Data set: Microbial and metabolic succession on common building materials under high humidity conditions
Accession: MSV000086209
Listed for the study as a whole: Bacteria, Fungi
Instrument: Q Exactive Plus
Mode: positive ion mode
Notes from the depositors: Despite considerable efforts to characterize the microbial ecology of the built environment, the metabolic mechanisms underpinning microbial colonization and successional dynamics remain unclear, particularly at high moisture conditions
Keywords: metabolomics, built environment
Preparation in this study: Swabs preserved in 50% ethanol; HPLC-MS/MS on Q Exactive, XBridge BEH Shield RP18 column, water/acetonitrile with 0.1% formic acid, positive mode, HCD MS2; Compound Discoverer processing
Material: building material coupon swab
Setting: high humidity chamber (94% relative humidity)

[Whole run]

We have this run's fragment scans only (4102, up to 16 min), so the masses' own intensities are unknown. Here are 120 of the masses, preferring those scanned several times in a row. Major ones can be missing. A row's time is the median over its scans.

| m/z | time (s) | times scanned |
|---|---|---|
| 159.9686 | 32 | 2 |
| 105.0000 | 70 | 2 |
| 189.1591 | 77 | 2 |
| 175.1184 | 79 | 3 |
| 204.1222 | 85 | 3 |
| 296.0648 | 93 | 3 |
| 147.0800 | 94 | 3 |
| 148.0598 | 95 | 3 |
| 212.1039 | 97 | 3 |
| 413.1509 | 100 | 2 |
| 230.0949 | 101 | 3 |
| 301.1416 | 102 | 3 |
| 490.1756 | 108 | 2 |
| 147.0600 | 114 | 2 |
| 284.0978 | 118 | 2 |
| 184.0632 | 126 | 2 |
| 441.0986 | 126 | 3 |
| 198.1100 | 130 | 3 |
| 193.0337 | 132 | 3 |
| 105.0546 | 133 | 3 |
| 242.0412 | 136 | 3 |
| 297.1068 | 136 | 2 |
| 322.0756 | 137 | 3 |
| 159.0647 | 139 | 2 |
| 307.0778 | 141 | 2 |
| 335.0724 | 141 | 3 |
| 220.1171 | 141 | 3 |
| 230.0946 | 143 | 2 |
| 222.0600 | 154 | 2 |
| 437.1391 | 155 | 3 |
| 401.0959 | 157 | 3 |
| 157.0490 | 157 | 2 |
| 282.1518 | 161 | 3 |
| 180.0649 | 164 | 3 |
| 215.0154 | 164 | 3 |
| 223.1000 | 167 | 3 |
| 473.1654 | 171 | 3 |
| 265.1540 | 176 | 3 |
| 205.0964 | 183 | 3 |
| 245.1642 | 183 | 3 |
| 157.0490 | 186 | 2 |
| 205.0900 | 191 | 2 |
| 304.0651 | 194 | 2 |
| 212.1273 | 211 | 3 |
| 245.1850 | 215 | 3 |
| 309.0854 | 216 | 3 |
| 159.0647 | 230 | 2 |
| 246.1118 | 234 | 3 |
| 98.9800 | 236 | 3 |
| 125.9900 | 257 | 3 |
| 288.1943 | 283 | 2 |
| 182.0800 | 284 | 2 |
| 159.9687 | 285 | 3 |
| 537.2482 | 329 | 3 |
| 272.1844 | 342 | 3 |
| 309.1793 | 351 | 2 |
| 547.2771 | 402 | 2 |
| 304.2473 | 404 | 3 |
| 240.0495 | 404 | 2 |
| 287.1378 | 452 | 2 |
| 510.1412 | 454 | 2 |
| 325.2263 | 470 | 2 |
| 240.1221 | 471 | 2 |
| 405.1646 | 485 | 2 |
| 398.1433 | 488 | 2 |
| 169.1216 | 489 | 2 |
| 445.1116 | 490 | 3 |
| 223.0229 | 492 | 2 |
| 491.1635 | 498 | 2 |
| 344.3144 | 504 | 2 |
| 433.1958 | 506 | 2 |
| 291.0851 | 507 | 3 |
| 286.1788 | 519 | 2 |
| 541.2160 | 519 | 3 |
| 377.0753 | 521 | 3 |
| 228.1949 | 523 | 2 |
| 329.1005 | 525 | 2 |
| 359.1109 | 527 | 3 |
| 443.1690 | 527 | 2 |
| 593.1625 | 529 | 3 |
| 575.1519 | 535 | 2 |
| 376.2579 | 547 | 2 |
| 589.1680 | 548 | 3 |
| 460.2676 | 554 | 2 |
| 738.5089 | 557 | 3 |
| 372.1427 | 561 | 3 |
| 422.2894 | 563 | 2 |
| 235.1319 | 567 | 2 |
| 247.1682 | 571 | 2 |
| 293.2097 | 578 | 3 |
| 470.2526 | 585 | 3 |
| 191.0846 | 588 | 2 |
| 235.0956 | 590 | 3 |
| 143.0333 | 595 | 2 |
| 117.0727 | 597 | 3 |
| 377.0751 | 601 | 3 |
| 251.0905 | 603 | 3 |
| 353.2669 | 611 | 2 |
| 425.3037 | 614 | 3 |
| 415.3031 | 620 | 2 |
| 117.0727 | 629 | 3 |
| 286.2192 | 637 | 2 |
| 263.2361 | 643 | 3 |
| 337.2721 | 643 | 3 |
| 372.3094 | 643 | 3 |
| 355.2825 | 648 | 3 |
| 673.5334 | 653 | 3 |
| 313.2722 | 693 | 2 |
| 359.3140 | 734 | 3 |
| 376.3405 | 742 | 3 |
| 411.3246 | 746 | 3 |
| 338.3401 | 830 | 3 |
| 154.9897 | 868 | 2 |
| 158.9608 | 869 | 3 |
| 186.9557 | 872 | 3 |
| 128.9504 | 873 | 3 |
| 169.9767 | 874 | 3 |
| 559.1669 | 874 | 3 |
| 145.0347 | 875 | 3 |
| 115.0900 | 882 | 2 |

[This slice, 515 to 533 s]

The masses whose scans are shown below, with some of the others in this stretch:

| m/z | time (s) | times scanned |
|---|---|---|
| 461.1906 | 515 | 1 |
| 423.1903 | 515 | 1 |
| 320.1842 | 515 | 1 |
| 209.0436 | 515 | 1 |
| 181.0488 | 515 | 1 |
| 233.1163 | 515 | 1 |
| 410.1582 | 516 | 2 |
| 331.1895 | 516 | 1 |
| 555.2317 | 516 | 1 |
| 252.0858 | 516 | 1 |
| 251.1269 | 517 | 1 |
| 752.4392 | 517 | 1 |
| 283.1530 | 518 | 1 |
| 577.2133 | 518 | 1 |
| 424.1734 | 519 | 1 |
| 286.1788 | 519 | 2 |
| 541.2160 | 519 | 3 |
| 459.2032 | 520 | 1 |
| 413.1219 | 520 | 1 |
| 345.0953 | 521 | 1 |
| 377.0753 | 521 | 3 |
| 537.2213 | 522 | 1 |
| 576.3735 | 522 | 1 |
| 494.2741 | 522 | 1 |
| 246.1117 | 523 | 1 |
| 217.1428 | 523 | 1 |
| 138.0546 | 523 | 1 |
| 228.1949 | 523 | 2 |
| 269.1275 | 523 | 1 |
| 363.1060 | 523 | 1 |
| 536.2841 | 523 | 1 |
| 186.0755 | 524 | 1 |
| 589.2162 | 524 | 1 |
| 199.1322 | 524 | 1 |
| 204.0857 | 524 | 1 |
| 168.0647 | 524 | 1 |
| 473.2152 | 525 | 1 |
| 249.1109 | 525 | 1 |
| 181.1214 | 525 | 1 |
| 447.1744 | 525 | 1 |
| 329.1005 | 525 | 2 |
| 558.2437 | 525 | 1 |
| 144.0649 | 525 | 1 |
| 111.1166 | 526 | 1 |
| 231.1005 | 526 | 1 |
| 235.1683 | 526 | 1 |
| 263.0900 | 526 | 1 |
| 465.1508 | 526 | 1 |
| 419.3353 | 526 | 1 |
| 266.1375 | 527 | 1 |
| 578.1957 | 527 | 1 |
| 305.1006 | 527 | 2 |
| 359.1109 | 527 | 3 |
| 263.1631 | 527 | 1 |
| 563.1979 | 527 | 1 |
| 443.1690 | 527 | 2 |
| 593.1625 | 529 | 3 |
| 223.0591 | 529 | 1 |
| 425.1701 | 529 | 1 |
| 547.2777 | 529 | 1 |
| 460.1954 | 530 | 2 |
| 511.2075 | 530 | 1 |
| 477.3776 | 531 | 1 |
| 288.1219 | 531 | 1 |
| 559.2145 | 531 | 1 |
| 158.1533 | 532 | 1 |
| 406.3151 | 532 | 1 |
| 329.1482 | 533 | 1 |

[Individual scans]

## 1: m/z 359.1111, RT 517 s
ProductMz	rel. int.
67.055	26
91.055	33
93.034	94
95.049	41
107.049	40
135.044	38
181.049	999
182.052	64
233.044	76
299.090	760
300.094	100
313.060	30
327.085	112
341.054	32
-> Ion C19H19O7+, likely [M+H]+ of C19H18O7; structure open. Confidence 0.76.
Assigned peaks:
327.085 C18H15O6+ (CH4O lost)
299.090 C17H15O5+ (C2H4O2 lost)
233.044 C12H9O5+
181.049 C9H9O4+
95.049 C6H7O+
93.034 C6H5O+

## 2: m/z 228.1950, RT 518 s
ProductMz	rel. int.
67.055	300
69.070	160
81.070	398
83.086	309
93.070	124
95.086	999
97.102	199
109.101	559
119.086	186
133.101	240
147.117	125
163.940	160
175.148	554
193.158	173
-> Composition C13H26NO2+; not identified further. Confidence 1.00. Likely class: Fatty Acyls.
Assigned peaks:
193.158 C13H21O+ (H2O + NH3 lost)
175.148 C13H19+ (2 H2O + NH3 lost)
147.117 C11H15+
133.101 C10H13+
119.086 C9H11+
109.101 C8H13+
97.102 C7H13+
95.086 C7H11+
93.070 C7H9+
83.086 C6H11+
81.070 C6H9+
69.070 C5H9+
67.055 C5H7+

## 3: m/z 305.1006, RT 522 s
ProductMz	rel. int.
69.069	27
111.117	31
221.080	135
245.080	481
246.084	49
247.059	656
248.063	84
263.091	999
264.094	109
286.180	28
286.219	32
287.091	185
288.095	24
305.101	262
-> [M+H]+ of C16H16O6; best candidate, uncertain: COc1cc(OC)c2c(O)c3c(cc2c1)OC(C)(O)CC3=O. Confidence 0.53.
Candidates for C16H16O6 [M+H]+, with the chance of each:
53% COc1cc(OC)c2c(O)c3c(cc2c1)OC(C)(O)CC3=O
47% something else
Assigned peaks:
305.101 C16H17O6+ (precursor)
287.091 C16H15O5+ (H2O lost)
263.091 C14H15O5+ (C2H2O lost)
247.059 C13H11O5+ (C3H6O lost)
245.080 C14H13O4+ (C2H4O2 lost)
221.080 C12H13O4+ (C4H4O2 lost)

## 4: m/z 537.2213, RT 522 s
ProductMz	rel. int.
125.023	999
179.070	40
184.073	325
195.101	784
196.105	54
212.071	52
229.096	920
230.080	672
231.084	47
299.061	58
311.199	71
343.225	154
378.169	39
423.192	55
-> Fragments with one fitting formula: 125.023 C6H5O3+. Candidate ion formulas, none certain: C29H33N2O8+, score 0.23.

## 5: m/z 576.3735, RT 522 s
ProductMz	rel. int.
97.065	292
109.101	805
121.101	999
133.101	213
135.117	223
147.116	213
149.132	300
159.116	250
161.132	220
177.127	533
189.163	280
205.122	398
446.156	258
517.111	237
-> Tentative composition C29H54NO10+. This spectrum alone may not be enough to confirm it. Confidence 0.56.
Assigned peaks:
205.122 C13H17O2+
189.163 C14H21+
177.127 C12H17O+
161.132 C12H17+
159.116 C12H15+
149.132 C11H17+
147.116 C11H15+
135.117 C10H15+
133.101 C10H13+
121.101 C9H13+
109.101 C8H13+
97.065 C6H9O+

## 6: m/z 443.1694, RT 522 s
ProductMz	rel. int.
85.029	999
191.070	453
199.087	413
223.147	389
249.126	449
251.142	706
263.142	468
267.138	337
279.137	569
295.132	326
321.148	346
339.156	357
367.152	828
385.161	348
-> Likely berkeleyacetal C, CC1OC2OC(=O)C3(C)CC4C5(CO5)C5=CC(=O)OC(C)(C)C5=CC(=O)C4(C)C(C1=O)C23 or a close isomer (C24H26O8, [M+H]+). Confidence 0.76. Likely class: Furopyrans.
Candidates for C24H26O8 [M+H]+, with the chance of each:
44% berkeleyacetal C, CC1OC2OC(=O)C3(C)CC4C5(CO5)C5=CC(=O)OC(C)(C)C5=CC(=O)C4(C)C(C1=O)C23
56% something else
Assigned peaks:
367.152 C22H23O5+ (C2H4O3 lost)
321.148 C21H21O3+
295.132 C19H19O3+
279.137 C19H19O2+
267.138 C18H19O2+
263.142 C19H19O+
251.142 C18H19O+
249.126 C18H17O+
223.147 C17H19+
191.070 C11H11O3+
85.029 C4H5O2+

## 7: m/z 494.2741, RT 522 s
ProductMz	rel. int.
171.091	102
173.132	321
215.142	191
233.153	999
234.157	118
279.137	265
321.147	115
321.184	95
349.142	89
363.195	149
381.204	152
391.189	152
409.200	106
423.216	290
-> Ion C26H40NO8+, likely [M+NH4]+ of C26H36O8; structure open. Confidence 0.97.
Assigned peaks:
423.216 C26H31O5+
409.200 C25H29O5+
391.189 C25H27O4+
381.204 C24H29O4+
363.195 C24H27O3+
233.153 C15H21O2+
215.142 C15H19O+
173.132 C13H17+

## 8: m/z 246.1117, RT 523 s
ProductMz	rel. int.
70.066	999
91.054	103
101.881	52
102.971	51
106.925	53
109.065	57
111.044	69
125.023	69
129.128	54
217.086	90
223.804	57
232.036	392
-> Tentative composition C14H16NO3+. Confidence 0.89.
Assigned peaks:
217.086 C13H13O3+ (CH3N lost)
125.023 C6H5O3+
111.044 C6H7O2+
109.065 C7H9O+
91.054 C7H7+
70.066 C4H8N+

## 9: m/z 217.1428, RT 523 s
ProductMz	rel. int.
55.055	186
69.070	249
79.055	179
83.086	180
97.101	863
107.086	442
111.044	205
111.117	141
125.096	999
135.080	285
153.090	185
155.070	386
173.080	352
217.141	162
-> Formula only (level 4): C11H20O4, [M+H]+.
Assigned peaks:
217.141 C11H21O4+ (precursor)
173.080 C8H13O4+ (C3H8 lost)
155.070 C8H11O3+
153.090 C9H13O2+
135.080 C9H11O+
125.096 C8H13O+ (C3H8O3 lost)
111.117 C8H15+
111.044 C6H7O2+
107.086 C8H11+
97.101 C7H13+
83.086 C6H11+
79.055 C6H7+
69.070 C5H9+
55.055 C4H7+

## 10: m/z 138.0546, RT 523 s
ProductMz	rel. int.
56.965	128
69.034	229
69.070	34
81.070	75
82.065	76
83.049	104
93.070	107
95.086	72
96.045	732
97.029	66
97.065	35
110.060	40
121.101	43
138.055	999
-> Composition C7H8NO2+; not identified further. Confidence 0.99.
Assigned peaks:
138.055 C7H8NO2+ (precursor)
110.060 C6H8NO+ (CO lost)
97.029 C5H5O2+ (C2H3N lost)
96.045 C5H6NO+ (C2H2O lost)
83.049 C5H7O+ (C2HNO lost)
82.065 C5H8N+ (C2O2 lost)
69.034 C4H5O+ (C3H3NO lost)

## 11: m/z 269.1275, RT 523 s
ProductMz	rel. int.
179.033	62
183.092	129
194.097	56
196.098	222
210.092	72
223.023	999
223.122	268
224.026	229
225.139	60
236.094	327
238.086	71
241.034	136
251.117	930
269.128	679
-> Ion C16H17N2O2+, likely [M+H]+ of C16H16N2O2; structure open. Confidence 0.76.
Candidates for C16H16N2O2 [M+H]+, with the chance of each:
21% Rugulovasine B, CNC1Cc2c[nH]c3cccc(c23)C12C=C(C)C(=O)O2
14% CC1=CC2(O)c3cccc4[nH]cc(c34)CC2N(C)C1=O
3% CN1C=C(C(=O)O)C2CC1Cc1c[nH]c3cccc2c13
62% something else
Assigned peaks:
269.128 C16H17N2O2+ (precursor)
251.117 C16H15N2O+ (H2O lost)
238.086 C15H12NO2+ (CH5N lost)
236.094 C15H12N2O+•
225.139 C15H17N2+ (CO2 lost)
223.122 C15H15N2+ (CH2O2 lost)
210.092 C14H12NO+ (C2H5NO lost)
183.092 C12H11N2+ (C4H6O2 lost)

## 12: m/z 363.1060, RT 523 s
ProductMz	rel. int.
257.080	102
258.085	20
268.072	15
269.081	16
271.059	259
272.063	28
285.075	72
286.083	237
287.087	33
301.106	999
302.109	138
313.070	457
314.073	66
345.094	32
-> Ion C18H19O8+, likely [M+H]+ of C18H18O8; structure open. Confidence 1.00. Likely class: Benzene and substituted derivatives.
Candidates for C18H18O8 [M+H]+, with the chance of each:
6% COC(=O)c1cc(OC)cc(OC)c1Oc1cc(C)cc(O)c1C(=O)O (in silico)
5% 8'-O-methylasterric acid, COC(=O)c1cc(O)cc(OC)c1Oc1cc(C)cc(OC)c1C(=O)O
89% something else
Assigned peaks:
313.070 C17H13O6+
301.106 C17H17O5+ (CH2O3 lost)
286.083 C16H14O5+•
285.075 C16H13O5+ (C2H6O3 lost)
271.059 C15H11O5+ (C3H8O3 lost)
257.080 C15H13O4+

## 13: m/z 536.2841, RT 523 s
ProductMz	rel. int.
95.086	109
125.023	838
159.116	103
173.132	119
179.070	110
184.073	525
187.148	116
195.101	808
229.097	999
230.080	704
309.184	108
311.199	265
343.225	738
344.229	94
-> Fragments with one fitting formula: 173.132 C13H17+, 159.116 C12H15+, 125.023 C6H5O3+, 95.086 C7H11+.

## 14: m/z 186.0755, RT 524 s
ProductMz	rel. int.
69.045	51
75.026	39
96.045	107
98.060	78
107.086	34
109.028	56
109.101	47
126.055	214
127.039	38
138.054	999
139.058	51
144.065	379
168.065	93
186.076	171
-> Composition C8H12NO4+; not identified further. Confidence 1.00. Likely class: Organooxygen compounds.
Assigned peaks:
186.076 C8H12NO4+ (precursor)
168.065 C8H10NO3+ (H2O lost)
144.065 C6H10NO3+ (C2H2O lost)
138.054 C7H8NO2+ (CH4O2 lost)
126.055 C6H8NO2+ (C2H4O2 lost)
109.028 C6H5O2+ (C2H7NO2 lost)
98.060 C5H8NO+ (C3H4O3 lost)
96.045 C5H6NO+ (C3H6O3 lost)

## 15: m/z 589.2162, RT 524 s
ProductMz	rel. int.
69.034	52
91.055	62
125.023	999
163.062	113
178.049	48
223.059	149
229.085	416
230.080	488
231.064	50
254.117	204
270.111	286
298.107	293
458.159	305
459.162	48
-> Fragments with one fitting formula: 125.023 C6H5O3+, 91.055 C7H7+, 69.034 C4H5O+. Candidate ion formulas, none certain: C32H33N2O9+, score 0.21.

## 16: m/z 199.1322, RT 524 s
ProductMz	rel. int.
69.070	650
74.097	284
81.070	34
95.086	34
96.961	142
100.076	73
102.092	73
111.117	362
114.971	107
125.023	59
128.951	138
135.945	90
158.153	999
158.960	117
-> Comes out with scan 9, and together they fit one molecule, C11H20O4, as [M+H]+ there and [M+H-H2O]+ here. That would make the ion C11H19O3+.

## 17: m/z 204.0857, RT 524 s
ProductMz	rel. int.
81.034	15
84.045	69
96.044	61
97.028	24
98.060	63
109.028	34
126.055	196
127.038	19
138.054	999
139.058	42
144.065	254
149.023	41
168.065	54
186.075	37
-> Neutral formula C8H15NO6 ([M+H-H2O]+); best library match N-acetylglucosamine, SMILES CC(O)=NC1C(O)OC(CO)C(O)C1O. The isomer N-Acetyl-D-Mannosamine (CC(O)=NC(C=O)C(O)C(O)C(O)CO) fits about as well. (Organic oxygen compounds > Organooxygen compounds).
Assigned peaks:
186.075 C8H12NO4+ (H2O lost)
168.065 C8H10NO3+ (2 H2O lost)
144.065 C6H10NO3+ (C2H4O2 lost)
138.054 C7H8NO2+
127.038 C6H7O3+ (C2H7NO2 lost)
126.055 C6H8NO2+ (C2H6O3 lost)
109.028 C6H5O2+
98.060 C5H8NO+
97.028 C5H5O2+
96.044 C5H6NO+
84.045 C4H6NO+
81.034 C5H5O+

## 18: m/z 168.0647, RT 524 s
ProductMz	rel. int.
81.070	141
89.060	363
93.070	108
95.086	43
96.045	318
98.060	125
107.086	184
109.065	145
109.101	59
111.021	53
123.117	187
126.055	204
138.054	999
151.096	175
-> Composition C8H10NO3+; not identified further. May be an in-source fragment. Confidence 0.98.
Assigned peaks:
138.054 C7H8NO2+ (CH2O lost)
126.055 C6H8NO2+ (C2H2O lost)
109.065 C7H9O+ (CHNO2 lost)
98.060 C5H8NO+ (C3H2O2 lost)
96.045 C5H6NO+ (C3H4O2 lost)
93.070 C7H9+ (CHNO3 lost)
81.070 C6H9+ (C2HNO3 lost)

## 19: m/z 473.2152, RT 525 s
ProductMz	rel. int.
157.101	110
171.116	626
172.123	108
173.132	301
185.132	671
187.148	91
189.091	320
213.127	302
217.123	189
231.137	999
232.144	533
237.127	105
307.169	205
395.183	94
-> Fragments with one fitting formula: 173.132 C13H17+, 171.116 C13H15+, 157.101 C12H13+.

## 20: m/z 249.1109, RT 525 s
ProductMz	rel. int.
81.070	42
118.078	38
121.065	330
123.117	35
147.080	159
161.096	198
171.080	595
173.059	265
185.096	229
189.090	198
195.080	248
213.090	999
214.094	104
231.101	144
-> Ion C14H17O4+, likely [M+H]+ of C14H16O4; structure open. Confidence 0.98. Likely class: Benzopyrans.
Assigned peaks:
231.101 C14H15O3+ (H2O lost)
213.090 C14H13O2+ (2 H2O lost)
195.080 C14H11O+ (3 H2O lost)
189.090 C12H13O2+ (C2H4O2 lost)
185.096 C13H13O+ (CH2O2 + H2O lost)
173.059 C11H9O2+ (C3H8O2 lost)
171.080 C12H11O+ (C2H6O3 lost)
161.096 C11H13O+ (C3H4O3 lost)
147.080 C10H11O+
121.065 C8H9O+
81.070 C6H9+

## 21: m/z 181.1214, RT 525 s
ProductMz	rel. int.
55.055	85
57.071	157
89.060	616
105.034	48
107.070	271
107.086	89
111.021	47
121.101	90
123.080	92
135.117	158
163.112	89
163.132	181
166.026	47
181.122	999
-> Ion C11H17O2+, likely [M+H]+ of C11H16O2; structure open. Confidence 0.80.
Candidates for C11H16O2 [M+H]+, with the chance of each:
5% Dihydroactinidiolide, CC1(C)CCCC2(C)OC(=O)C=C12
5% CC1=C(C)C2(C)CC(=O)OC2(C)C1
90% something else
Assigned peaks:
181.122 C11H17O2+ (precursor)
163.112 C11H15O+ (H2O lost)
135.117 C10H15+ (CH2O2 lost)
123.080 C8H11O+ (C3H6O lost)
121.101 C9H13+ (C2H4O2 lost)
107.086 C8H11+ (C3H6O2 lost)
57.071 C4H9+
55.055 C4H7+

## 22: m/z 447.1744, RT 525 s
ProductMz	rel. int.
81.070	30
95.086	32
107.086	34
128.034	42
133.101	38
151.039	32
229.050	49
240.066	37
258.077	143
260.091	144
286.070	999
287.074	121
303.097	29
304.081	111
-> Tentative composition C22H27N2O8+. Confidence 0.80.
Assigned peaks:
304.081 C15H14NO6+
286.070 C15H12NO5+
260.091 C14H14NO4+
258.077 C14H12NO4+
229.050 C13H9O4+
128.034 C5H6NO3+

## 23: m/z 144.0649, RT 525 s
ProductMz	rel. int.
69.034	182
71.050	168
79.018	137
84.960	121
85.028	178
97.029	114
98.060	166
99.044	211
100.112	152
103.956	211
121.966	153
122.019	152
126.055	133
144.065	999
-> Composition C6H10NO3+; not identified further. May be an in-source fragment. Confidence 0.99.
Assigned peaks:
144.065 C6H10NO3+ (precursor)
126.055 C6H8NO2+ (H2O lost)
99.044 C5H7O2+ (CH3NO lost)
98.060 C5H8NO+ (CH2O2 lost)
97.029 C5H5O2+ (CH5NO lost)
85.028 C4H5O2+ (C2H5NO lost)
79.018 C5H3O+
71.050 C4H7O+ (C2H3NO2 lost)
69.034 C4H5O+ (C2H5NO2 lost)

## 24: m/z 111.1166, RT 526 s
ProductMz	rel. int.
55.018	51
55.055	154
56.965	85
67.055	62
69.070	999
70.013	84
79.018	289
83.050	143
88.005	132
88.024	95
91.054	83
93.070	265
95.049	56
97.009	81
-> Composition C8H15+; not identified further. Confidence 1.00.
Assigned peaks:
69.070 C5H9+ (C3H6 lost)
67.055 C5H7+ (C3H8 lost)
55.055 C4H7+ (C4H8 lost)

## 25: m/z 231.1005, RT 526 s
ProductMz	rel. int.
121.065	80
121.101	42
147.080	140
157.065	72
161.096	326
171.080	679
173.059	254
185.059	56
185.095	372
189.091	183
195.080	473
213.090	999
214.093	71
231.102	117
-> Appears at about the same time as scan 20, and the two masses fit one molecule, C14H16O4, as [M+H]+ there and [M+H-H2O]+ here. The ion is then C14H15O3+.
Assigned peaks:
231.102 C14H15O3+ (precursor)
213.090 C14H13O2+ (H2O lost)
195.080 C14H11O+ (2 H2O lost)
189.091 C12H13O2+ (C2H2O lost)
185.095 C13H13O+ (CH2O2 lost)
185.059 C12H9O2+ (C2H6O lost)
173.059 C11H9O2+ (C3H6O lost)
171.080 C12H11O+ (C2H4O2 lost)
161.096 C11H13O+ (C3H2O2 lost)
157.065 C11H9O+ (C3H6O2 lost)
147.080 C10H11O+ (C4H4O2 lost)
121.065 C8H9O+

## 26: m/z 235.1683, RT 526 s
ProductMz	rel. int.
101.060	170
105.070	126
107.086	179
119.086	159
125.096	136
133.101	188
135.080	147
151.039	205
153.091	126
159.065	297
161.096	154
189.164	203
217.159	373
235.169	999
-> Ion C15H23O2+, likely [M+H]+ of C15H22O2; structure open. Confidence 0.71.
Assigned peaks:
235.169 C15H23O2+ (precursor)
217.159 C15H21O+ (H2O lost)
189.164 C14H21+ (CH2O2 lost)
161.096 C11H13O+ (C4H10O lost)
153.091 C9H13O2+ (C6H10 lost)
135.080 C9H11O+
133.101 C10H13+
125.096 C8H13O+
119.086 C9H11+
107.086 C8H11+
105.070 C8H9+
101.060 C5H9O2+

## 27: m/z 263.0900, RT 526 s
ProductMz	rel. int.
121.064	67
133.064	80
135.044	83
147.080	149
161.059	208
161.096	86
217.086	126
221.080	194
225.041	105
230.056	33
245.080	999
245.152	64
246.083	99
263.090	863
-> Ion C14H15O5+, likely [M+H]+ of C14H14O5; structure open. Confidence 0.95.
Assigned peaks:
263.090 C14H15O5+ (precursor)
245.080 C14H13O4+ (H2O lost)
221.080 C12H13O4+ (C2H2O lost)
217.086 C13H13O3+ (CH2O2 lost)
161.096 C11H13O+
161.059 C10H9O2+
147.080 C10H11O+
135.044 C8H7O2+
133.064 C9H9O+
121.064 C8H9O+

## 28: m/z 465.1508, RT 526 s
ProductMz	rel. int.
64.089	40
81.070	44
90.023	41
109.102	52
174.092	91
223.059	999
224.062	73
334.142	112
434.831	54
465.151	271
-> Comes out with scan 6, and the two masses fit one molecule, C24H26O8, as [M+H]+ there and [M+Na]+ here. That would make the ion C24H26NaO8+.
Assigned peaks:
465.151 C24H26NaO8+ (precursor)
223.059 C11H11O5+
109.102 C8H13+
81.070 C6H9+

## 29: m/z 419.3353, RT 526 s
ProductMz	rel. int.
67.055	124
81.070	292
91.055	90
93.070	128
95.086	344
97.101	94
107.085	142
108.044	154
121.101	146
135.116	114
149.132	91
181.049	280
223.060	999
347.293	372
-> Fragments with one fitting formula: 149.132 C11H17+, 135.116 C10H15+, 121.101 C9H13+, 108.044 C6H6NO+, 107.085 C8H11+, 97.101 C7H13+, 95.086 C7H11+, 93.070 C7H9+, 91.055 C7H7+, 81.070 C6H9+, 67.055 C5H7+.

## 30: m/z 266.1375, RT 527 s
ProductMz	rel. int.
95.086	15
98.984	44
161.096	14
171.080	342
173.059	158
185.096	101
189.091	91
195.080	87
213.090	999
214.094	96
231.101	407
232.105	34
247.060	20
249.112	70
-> Appears at about the same time as scan 20, and the two masses fit one molecule, C14H16O4, as [M+H]+ there and [M+NH4]+ here. The ion is then C14H20NO4+.
Candidates for C14H16O4 [M+NH4]+, with the chance of each:
19% 8-hydroxy-3-(4-oxopentyl)-3,4-dihydroisochromen-1-one, CC(=O)CCCC1Cc2cccc(O)c2C(=O)O1
81% something else
Assigned peaks:
249.112 C14H17O4+ (NH3 lost)
231.101 C14H15O3+ (H2O + NH3 lost)
213.090 C14H13O2+ (2 H2O + NH3 lost)
195.080 C14H11O+
189.091 C12H13O2+ (C2H7NO2 lost)
185.096 C13H13O+
173.059 C11H9O2+
171.080 C12H11O+

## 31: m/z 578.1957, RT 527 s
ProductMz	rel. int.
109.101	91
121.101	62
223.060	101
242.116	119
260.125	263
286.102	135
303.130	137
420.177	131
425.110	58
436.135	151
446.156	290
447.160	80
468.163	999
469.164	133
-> Mass differences fit C5H8O4 to 446.156. Fragments with one fitting formula: 121.101 C9H13+, 109.101 C8H13+.

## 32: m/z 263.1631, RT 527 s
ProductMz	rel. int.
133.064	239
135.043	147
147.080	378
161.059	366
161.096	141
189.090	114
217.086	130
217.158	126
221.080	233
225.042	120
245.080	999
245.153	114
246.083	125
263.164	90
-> Composition C16H23O3+; not identified further. Confidence 0.99.
Assigned peaks:
263.164 C16H23O3+ (precursor)
245.153 C16H21O2+ (H2O lost)
217.158 C15H21O+ (CH2O2 lost)
189.090 C12H13O2+ (C4H10O lost)
161.096 C11H13O+
161.059 C10H9O2+
147.080 C10H11O+
135.043 C8H7O2+
133.064 C9H9O+

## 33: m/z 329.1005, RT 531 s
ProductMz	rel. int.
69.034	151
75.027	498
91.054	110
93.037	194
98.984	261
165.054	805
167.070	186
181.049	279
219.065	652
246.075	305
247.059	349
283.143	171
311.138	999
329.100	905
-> Composition C18H17O6+; not identified further. Confidence 1.00.
Assigned peaks:
329.100 C18H17O6+ (precursor)
247.059 C13H11O5+ (C5H6O lost)
219.065 C12H11O4+
181.049 C9H9O4+
167.070 C9H11O3+
165.054 C9H9O3+
91.054 C7H7+
69.034 C4H5O+

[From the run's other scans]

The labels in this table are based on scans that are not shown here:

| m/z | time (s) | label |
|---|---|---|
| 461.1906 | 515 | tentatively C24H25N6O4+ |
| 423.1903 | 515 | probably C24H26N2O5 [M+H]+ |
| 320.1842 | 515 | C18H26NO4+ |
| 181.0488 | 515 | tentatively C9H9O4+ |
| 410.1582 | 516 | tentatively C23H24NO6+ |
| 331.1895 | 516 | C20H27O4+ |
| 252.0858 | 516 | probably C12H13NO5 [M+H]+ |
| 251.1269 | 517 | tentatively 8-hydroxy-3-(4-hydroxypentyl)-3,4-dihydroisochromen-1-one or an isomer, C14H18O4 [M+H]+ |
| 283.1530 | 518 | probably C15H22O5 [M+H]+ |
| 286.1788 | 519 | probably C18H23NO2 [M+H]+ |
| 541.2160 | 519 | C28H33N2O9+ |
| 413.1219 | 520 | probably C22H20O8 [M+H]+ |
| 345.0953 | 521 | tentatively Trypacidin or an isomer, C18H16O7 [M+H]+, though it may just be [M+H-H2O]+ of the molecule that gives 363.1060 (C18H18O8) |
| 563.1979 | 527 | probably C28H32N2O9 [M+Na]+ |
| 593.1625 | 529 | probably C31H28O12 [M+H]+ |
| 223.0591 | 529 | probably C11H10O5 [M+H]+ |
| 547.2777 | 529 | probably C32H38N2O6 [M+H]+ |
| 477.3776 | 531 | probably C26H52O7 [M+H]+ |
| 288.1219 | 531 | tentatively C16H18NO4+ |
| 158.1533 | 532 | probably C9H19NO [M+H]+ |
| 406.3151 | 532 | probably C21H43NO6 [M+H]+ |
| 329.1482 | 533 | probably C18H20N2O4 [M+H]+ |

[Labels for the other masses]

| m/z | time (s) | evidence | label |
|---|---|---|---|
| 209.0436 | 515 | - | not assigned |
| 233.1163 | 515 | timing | probably [M+H-H2O]+ of the molecule that gives 251.1269 (C14H18O4) |
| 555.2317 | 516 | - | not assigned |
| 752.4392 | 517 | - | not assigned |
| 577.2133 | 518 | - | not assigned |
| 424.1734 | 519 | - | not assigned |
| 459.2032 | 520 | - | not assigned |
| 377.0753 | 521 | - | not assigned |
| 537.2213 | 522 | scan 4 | not assigned |
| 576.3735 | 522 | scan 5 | tentatively C29H54NO10+ |
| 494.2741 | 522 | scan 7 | probably C26H36O8 [M+NH4]+ |
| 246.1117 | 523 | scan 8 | tentatively C14H16NO3+ |
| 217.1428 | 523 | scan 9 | probably C11H20O4 [M+H]+ |
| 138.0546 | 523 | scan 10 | C7H8NO2+ |
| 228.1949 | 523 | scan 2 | C13H26NO2+ |
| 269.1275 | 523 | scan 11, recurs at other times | probably C16H16N2O2 [M+H]+ (perhaps background, or a peak's tail) |
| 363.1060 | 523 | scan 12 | probably C18H18O8 [M+H]+ |
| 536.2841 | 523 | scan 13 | not assigned |
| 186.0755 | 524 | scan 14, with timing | probably [M+H-2H2O]+ of the molecule that gives 204.0857 (putatively N-acetylglucosamine or an isomer) |
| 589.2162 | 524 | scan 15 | not assigned |
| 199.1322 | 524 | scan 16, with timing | probably [M+H-H2O]+ of the molecule that gives 217.1428 (C11H20O4) |
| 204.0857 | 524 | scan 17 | putatively N-acetylglucosamine or an isomer, C8H15NO6 [M+H-H2O]+ |
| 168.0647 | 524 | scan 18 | C8H10NO3+ |
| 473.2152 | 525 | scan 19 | not assigned |
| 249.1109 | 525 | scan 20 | probably C14H16O4 [M+H]+ |
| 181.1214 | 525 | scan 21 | probably C11H16O2 [M+H]+ |
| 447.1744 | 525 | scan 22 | tentatively C22H27N2O8+ |
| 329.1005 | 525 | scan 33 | C18H17O6+ |
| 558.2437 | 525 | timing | probably [M+NH4]+ of the molecule that gives 563.1979 (C28H32N2O9) |
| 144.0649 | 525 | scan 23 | C6H10NO3+ |
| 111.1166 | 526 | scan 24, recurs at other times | C8H15+ (perhaps background, or a peak's tail) |
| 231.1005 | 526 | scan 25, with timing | probably [M+H-H2O]+ of the molecule that gives 249.1109 (C14H16O4) |
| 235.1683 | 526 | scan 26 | probably C15H22O2 [M+H]+ |
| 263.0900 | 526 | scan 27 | probably C14H14O5 [M+H]+ |
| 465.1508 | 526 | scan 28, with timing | probably [M+Na]+ of the molecule that gives 443.1690 (likely berkeleyacetal C or an isomer) |
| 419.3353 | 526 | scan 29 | not assigned |
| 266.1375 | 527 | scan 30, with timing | probably [M+NH4]+ of the molecule that gives 249.1109 (C14H16O4) |
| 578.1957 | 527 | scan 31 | not assigned |
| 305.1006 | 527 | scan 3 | tentatively COc1cc(OC)c2c(O)c3c(cc2c1)OC(C)(O)CC3=O, C16H16O6 [M+H]+ |
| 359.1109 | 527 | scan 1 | probably C19H18O7 [M+H]+ |
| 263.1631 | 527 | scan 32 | C16H23O3+ |
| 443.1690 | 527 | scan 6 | likely berkeleyacetal C or an isomer, C24H26O8 [M+H]+ |
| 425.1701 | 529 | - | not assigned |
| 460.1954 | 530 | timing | probably [M+NH4]+ of the molecule that gives 443.1690 (likely berkeleyacetal C or an isomer) |
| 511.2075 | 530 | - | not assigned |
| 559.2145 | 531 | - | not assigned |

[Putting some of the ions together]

- At 517 s, 2 masses probably come from one molecule, tentatively 8-hydroxy-3-(4-hydroxypentyl)-3,4-dihydroisochromen-1-one or an isomer (C14H18O4): 251.1269 [M+H]+ and 233.1163 [M+H-H2O]+.
- At 523 s, 2 masses probably come from one molecule, C11H20O4: 217.1428 [M+H]+ and 199.1322 [M+H-H2O]+.
- At 524 s, 2 masses probably come from one molecule, putatively N-acetylglucosamine or an isomer (C8H15NO6): 204.0857 [M+H-H2O]+ and 186.0755 [M+H-2H2O]+.
- At 525 s, 3 masses probably come from one molecule, C14H16O4: 249.1109 [M+H]+, 266.1375 [M+NH4]+ and 231.1005 [M+H-H2O]+.
- At 527 s, 2 masses probably come from one molecule, C28H32N2O9: 563.1979 [M+Na]+ and 558.2437 [M+NH4]+.
- At 527 s, 3 masses probably come from one molecule, likely berkeleyacetal C or an isomer (C24H26O8): 443.1690 [M+H]+, 465.1508 [M+Na]+ and 460.1954 [M+NH4]+.